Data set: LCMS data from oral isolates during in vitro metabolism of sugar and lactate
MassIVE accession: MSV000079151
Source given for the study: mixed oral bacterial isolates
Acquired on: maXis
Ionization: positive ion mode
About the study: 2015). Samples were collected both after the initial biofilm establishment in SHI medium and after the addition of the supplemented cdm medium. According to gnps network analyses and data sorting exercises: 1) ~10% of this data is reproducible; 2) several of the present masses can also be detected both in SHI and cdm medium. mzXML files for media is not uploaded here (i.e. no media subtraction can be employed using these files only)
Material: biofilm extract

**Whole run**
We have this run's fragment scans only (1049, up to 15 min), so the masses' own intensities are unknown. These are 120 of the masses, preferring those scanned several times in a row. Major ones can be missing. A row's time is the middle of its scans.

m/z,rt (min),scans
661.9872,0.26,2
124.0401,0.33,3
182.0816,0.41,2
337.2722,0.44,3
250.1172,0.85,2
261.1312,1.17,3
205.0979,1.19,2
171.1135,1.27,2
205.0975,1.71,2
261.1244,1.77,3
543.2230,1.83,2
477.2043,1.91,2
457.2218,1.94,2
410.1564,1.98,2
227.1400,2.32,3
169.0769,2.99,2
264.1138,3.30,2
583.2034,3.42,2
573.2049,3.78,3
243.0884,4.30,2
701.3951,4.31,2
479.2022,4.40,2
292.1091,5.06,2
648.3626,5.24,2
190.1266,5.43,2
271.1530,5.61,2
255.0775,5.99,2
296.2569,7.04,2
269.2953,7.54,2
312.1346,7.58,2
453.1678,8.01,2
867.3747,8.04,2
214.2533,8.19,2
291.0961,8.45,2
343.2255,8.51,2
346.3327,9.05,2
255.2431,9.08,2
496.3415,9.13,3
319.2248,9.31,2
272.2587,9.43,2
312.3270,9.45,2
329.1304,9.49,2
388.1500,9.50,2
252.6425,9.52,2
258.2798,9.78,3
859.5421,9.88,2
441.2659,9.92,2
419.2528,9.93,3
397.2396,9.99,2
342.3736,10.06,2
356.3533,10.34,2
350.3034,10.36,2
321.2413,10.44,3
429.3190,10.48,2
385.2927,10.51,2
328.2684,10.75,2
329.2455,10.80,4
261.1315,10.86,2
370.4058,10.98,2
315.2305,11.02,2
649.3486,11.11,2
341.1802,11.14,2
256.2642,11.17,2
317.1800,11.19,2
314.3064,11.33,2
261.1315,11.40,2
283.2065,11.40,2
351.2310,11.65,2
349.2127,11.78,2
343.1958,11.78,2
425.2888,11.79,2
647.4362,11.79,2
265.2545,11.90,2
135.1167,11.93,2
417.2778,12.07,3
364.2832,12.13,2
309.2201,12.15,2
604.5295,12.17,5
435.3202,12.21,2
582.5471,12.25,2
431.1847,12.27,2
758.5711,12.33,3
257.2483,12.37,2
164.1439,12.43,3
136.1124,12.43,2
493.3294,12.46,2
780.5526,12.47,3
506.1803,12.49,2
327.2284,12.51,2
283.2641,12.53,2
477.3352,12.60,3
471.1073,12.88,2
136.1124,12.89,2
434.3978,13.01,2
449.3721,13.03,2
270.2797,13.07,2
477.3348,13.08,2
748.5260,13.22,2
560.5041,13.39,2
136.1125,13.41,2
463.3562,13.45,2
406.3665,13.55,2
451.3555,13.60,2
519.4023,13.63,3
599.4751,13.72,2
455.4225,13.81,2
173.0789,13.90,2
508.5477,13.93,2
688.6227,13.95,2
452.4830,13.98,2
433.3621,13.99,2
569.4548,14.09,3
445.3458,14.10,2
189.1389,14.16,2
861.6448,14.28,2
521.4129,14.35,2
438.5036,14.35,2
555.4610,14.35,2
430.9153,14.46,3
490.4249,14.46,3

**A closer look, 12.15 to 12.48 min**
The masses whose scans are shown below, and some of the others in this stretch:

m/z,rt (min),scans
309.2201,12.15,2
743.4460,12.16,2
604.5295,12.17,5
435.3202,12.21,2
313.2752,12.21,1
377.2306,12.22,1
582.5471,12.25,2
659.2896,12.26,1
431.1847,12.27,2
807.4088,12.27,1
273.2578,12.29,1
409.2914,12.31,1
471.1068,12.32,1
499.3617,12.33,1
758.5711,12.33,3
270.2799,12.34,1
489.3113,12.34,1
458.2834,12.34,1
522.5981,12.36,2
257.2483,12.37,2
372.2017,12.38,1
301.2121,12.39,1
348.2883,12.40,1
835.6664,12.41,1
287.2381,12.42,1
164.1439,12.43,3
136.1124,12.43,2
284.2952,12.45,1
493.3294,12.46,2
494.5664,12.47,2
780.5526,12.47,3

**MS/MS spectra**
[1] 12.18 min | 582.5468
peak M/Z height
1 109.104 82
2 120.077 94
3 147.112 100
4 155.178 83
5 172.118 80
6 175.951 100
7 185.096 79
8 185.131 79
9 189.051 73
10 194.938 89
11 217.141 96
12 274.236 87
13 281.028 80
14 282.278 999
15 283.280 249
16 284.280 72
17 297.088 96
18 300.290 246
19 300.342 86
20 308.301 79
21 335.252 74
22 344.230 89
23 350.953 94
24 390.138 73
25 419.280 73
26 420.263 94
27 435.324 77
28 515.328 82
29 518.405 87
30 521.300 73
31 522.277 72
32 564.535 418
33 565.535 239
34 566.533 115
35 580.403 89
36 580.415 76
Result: Probably Cer 36:1;O3, C36H71NO4, as [M+H]+.
Annotated peaks: m/z 155.178 C11H23+ | m/z 185.131 C14H17+ | m/z 217.141 C11H21O4+ | m/z 274.236 C15H32NO3+ | m/z 282.278 C18H36NO+ | m/z 300.290 C18H38NO2+ | m/z 564.535 C36H70NO3+ (loss of H2O)

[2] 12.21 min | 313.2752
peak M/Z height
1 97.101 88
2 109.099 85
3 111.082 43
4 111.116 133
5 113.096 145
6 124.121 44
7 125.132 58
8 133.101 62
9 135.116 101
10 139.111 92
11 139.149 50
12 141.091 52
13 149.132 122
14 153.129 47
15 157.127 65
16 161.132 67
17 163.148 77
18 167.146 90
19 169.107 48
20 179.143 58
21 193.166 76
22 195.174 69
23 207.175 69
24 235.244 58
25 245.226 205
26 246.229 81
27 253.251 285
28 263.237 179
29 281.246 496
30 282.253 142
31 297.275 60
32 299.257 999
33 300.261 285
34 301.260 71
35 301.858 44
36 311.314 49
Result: Likely formula C19H36O3 ([M+H]+, ion C19H37O3+). Class: Fatty Acyls.
Annotated peaks: m/z 97.101 C7H13+ | m/z 109.099 C8H13+ | m/z 111.082 C7H11O+ | m/z 111.116 C8H15+ | m/z 113.096 C7H13O+ | m/z 125.132 C9H17+ | m/z 133.101 C10H13+ | m/z 135.116 C10H15+ | m/z 139.111 C9H15O+ | m/z 139.149 C10H19+ | m/z 141.091 C8H13O2+ | m/z 149.132 C11H17+ | m/z 153.129 C10H17O+ | m/z 161.132 C12H17+ | m/z 163.148 C12H19+ | m/z 195.174 C13H23O+ | m/z 235.244 C17H31+ (loss of C2H6O3) | m/z 245.226 C18H29+ | m/z 253.251 C17H33O+ (loss of C2H4O2) | m/z 263.237 C18H31O+ | m/z 281.246 C18H33O2+ (loss of CH4O) | m/z 299.257 C18H35O3+ (loss of CH2)
Possible structures for C19H36O3 [M+H]+ (probability): Methyl 10-oxooctadecanoate, CCCCCCCCC(=O)CCCCCCCCC(=O)OC: 44% | other: 56%

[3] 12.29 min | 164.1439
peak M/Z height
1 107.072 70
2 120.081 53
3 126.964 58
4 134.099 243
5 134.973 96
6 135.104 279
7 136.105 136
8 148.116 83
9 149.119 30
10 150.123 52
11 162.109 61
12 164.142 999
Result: Composition C11H18N+; not identified further. A better scan would help confirm this.

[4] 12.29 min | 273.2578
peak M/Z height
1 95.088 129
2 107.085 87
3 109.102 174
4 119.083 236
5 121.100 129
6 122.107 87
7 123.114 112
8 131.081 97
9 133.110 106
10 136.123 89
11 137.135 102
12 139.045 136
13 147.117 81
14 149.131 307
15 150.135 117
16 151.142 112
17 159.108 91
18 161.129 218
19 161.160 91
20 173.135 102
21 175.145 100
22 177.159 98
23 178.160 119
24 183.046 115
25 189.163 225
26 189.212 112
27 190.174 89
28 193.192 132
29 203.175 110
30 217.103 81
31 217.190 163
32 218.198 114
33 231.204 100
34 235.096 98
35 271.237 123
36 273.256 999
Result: Composition C20H33+; not identified further. Much of the strong signal is not assigned to this ion.

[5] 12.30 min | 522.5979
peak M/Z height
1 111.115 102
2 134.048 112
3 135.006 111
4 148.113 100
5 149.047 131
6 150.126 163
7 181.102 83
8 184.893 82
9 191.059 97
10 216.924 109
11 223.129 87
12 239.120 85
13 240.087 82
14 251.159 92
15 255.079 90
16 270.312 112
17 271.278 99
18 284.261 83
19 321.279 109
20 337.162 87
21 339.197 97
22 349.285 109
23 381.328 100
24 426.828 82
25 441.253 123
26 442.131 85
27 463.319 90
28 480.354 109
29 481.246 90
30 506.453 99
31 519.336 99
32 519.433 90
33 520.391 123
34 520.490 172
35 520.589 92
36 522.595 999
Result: Ion formula probably C36H76N+. A better scan would help confirm this.

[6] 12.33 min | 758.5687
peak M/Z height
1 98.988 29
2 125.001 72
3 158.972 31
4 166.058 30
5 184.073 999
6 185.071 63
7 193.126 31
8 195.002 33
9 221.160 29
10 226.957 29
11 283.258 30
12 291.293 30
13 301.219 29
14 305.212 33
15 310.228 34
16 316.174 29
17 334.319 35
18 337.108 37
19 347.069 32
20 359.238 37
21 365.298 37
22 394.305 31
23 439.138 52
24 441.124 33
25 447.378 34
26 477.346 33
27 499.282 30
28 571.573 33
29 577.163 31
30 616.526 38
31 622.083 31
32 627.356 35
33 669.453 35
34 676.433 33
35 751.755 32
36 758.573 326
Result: Level 3: PC 34:2 | C42H80NO8P | [M+H]+.
Annotated peaks: m/z 125.001 C2H6O4P+ | m/z 184.073 C5H15NO4P+ | m/z 758.573 C42H81NO8P+ (precursor)

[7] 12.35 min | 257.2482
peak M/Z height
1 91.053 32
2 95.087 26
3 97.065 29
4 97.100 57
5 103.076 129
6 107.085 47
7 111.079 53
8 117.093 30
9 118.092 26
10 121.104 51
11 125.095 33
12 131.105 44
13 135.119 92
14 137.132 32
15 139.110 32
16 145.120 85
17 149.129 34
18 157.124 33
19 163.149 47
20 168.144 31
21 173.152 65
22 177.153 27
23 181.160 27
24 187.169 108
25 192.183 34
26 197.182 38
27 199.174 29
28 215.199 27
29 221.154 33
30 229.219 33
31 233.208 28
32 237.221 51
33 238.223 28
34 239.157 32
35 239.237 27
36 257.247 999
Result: Composition C16H33O2+; not identified further.

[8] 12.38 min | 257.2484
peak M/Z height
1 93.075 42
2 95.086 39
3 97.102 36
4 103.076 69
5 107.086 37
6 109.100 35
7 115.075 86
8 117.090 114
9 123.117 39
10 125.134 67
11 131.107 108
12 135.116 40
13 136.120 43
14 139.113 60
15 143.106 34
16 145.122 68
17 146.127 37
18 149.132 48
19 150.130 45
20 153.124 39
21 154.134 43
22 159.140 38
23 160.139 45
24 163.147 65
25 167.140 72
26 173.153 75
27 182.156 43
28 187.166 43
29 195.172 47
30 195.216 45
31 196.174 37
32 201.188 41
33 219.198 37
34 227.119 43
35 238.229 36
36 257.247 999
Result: Composition C16H33O2+; not identified further.

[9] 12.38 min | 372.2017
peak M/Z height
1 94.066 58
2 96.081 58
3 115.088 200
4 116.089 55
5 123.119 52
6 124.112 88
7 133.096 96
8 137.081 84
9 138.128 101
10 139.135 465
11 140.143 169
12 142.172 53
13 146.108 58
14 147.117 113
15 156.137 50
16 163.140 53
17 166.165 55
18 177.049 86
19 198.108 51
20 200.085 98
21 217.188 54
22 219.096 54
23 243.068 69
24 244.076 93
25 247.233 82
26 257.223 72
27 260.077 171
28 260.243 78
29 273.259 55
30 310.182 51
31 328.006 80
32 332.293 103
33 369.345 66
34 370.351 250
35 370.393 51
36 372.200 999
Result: Low-mass fragments fit 140.143 C9H18N+, 138.128 C9H16N+, 124.112 C8H14N+, 94.066 C6H8N+. No confident formula. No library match.

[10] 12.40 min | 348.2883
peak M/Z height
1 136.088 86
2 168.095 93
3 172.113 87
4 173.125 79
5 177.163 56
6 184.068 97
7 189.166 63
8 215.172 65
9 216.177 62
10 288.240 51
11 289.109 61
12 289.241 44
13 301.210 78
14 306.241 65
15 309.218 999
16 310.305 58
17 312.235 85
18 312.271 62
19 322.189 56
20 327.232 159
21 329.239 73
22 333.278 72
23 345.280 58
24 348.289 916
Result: Ion formula probably C20H39NNaO2+. This ion alone may not settle the call. Much of the strong signal is not assigned to this ion.

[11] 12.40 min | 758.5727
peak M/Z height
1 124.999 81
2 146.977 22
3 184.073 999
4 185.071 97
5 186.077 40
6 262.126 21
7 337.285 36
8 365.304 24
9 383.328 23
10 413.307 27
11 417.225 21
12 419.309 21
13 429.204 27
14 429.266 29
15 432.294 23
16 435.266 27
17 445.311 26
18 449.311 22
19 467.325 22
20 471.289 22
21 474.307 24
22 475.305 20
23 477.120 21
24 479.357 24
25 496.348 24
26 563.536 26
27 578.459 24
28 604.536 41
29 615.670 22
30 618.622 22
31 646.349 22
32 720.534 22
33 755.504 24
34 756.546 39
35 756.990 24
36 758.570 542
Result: A weak lead: PC 34:2, C42H80NO8P, [M+H]+.
Annotated peaks: m/z 124.999 C2H6O4P+ | m/z 184.073 C5H15NO4P+ | m/z 604.536 C35H75NO4P+ | m/z 758.570 C42H81NO8P+ (precursor)

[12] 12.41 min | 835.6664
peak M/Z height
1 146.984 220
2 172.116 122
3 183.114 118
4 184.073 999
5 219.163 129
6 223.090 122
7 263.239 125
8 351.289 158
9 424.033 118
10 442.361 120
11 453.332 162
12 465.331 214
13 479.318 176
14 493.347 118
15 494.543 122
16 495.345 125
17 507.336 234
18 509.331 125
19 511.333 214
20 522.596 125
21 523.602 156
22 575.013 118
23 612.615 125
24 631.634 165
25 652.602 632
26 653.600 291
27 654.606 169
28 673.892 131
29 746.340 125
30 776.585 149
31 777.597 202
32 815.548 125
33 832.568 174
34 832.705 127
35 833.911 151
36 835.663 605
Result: A weak lead: SM 44:5;O2, C49H91N2O6P, [M+H]+. A better scan would help confirm this.
Annotated peaks: m/z 146.984 C4H4O4P+ | m/z 184.073 C5H15NO4P+ | m/z 263.239 C18H31O+ | m/z 479.318 C23H48N2O6P+ | m/z 511.333 C27H48N2O5P+ | m/z 522.596 C36H76N+ | m/z 652.602 C44H78NO2+ | m/z 776.585 C46H83NO6P+ (loss of C3H9N) | m/z 777.597 C45H82N2O6P+ (loss of C4H10) | m/z 835.663 C49H92N2O6P+ (precursor)

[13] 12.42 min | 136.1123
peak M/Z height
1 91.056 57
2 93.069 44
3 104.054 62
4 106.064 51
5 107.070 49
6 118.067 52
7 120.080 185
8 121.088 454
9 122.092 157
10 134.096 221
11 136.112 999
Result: Composition C9H14N+; not identified further. Class: Pyridines and derivatives. A better scan would help confirm this.
Annotated peaks: m/z 91.056 C7H7+ (loss of C2H7N) | m/z 93.069 C7H9+ (loss of C2H5N) | m/z 106.064 C7H8N+ (loss of C2H6) | m/z 120.080 C8H10N+ (loss of CH4) | m/z 136.112 C9H14N+ (precursor)

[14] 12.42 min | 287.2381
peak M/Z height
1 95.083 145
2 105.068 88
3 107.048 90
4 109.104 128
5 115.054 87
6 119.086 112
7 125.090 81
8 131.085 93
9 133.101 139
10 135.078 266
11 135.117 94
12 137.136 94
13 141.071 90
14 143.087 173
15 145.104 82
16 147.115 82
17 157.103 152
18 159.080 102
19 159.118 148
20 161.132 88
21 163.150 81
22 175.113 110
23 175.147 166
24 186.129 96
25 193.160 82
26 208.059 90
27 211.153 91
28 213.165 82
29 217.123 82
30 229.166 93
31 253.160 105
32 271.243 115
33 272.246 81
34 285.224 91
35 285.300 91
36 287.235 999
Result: Ion formula probably C20H31O+.

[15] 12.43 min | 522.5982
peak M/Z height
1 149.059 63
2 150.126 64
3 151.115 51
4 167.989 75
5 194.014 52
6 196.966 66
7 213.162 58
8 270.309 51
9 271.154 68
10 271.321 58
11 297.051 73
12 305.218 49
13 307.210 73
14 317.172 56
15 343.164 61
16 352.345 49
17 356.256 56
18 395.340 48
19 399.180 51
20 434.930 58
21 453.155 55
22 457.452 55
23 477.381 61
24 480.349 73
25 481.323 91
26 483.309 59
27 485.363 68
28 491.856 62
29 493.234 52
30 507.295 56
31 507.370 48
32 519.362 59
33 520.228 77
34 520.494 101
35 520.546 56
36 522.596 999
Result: Ion formula probably C36H76N+. A better scan would help confirm this.

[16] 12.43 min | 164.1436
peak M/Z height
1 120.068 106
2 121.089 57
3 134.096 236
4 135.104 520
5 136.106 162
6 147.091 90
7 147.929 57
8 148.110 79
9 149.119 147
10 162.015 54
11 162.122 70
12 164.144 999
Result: Likely formula C11H17N ([M+H]+, ion C11H18N+). A better scan would help confirm this.
Annotated peaks: m/z 134.096 C9H12N+ (loss of C2H6) | m/z 164.144 C11H18N+ (precursor)

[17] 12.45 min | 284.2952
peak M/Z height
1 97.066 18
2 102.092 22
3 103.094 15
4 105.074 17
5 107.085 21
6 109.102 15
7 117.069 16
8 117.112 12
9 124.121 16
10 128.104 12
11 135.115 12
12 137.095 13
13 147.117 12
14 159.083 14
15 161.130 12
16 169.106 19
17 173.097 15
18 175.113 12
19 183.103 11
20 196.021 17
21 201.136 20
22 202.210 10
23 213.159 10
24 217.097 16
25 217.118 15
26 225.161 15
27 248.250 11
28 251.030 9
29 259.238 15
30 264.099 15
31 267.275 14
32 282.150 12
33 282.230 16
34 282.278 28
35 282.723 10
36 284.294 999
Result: Ion formula probably C18H38NO+.

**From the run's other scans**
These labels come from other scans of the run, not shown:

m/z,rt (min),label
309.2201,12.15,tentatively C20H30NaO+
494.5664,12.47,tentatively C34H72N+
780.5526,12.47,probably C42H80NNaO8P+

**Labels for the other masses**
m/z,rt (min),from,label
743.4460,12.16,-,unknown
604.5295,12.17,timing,probably [M+Na]+ of the molecule that gives 582.5471 (likely Cer 36:1;O3)
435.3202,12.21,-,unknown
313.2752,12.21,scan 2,probably C19H36O3 [M+H]+
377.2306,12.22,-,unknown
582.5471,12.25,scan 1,"likely Cer 36:1;O3, C36H71NO4 [M+H]+"
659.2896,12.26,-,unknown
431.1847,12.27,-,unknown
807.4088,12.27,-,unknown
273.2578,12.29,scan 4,probably C20H33+ (the spectrum may be mixed)
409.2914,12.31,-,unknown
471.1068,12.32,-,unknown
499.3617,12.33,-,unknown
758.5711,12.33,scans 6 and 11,"PC 34:2, C42H80NO8P [M+H]+"
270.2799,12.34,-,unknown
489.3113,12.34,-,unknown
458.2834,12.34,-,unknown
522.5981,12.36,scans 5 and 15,tentatively C36H76N+
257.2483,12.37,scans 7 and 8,probably C16H33O2+
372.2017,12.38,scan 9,unknown
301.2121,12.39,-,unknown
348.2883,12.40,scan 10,tentatively C20H39NNaO2+ (the spectrum may be mixed)
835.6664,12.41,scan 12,"tentatively SM 44:5;O2, C49H91N2O6P [M+H]+"
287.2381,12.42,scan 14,tentatively C20H31O+
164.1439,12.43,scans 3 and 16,probably C11H17N [M+H]+
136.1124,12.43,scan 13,probably C9H14N+
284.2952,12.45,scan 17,tentatively C18H38NO+
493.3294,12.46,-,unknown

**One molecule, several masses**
- At 12.25 min, 2 masses probably come from one molecule, likely Cer 36:1;O3 (C36H71NO4): 582.5471 [M+H]+ and 604.5295 [M+Na]+.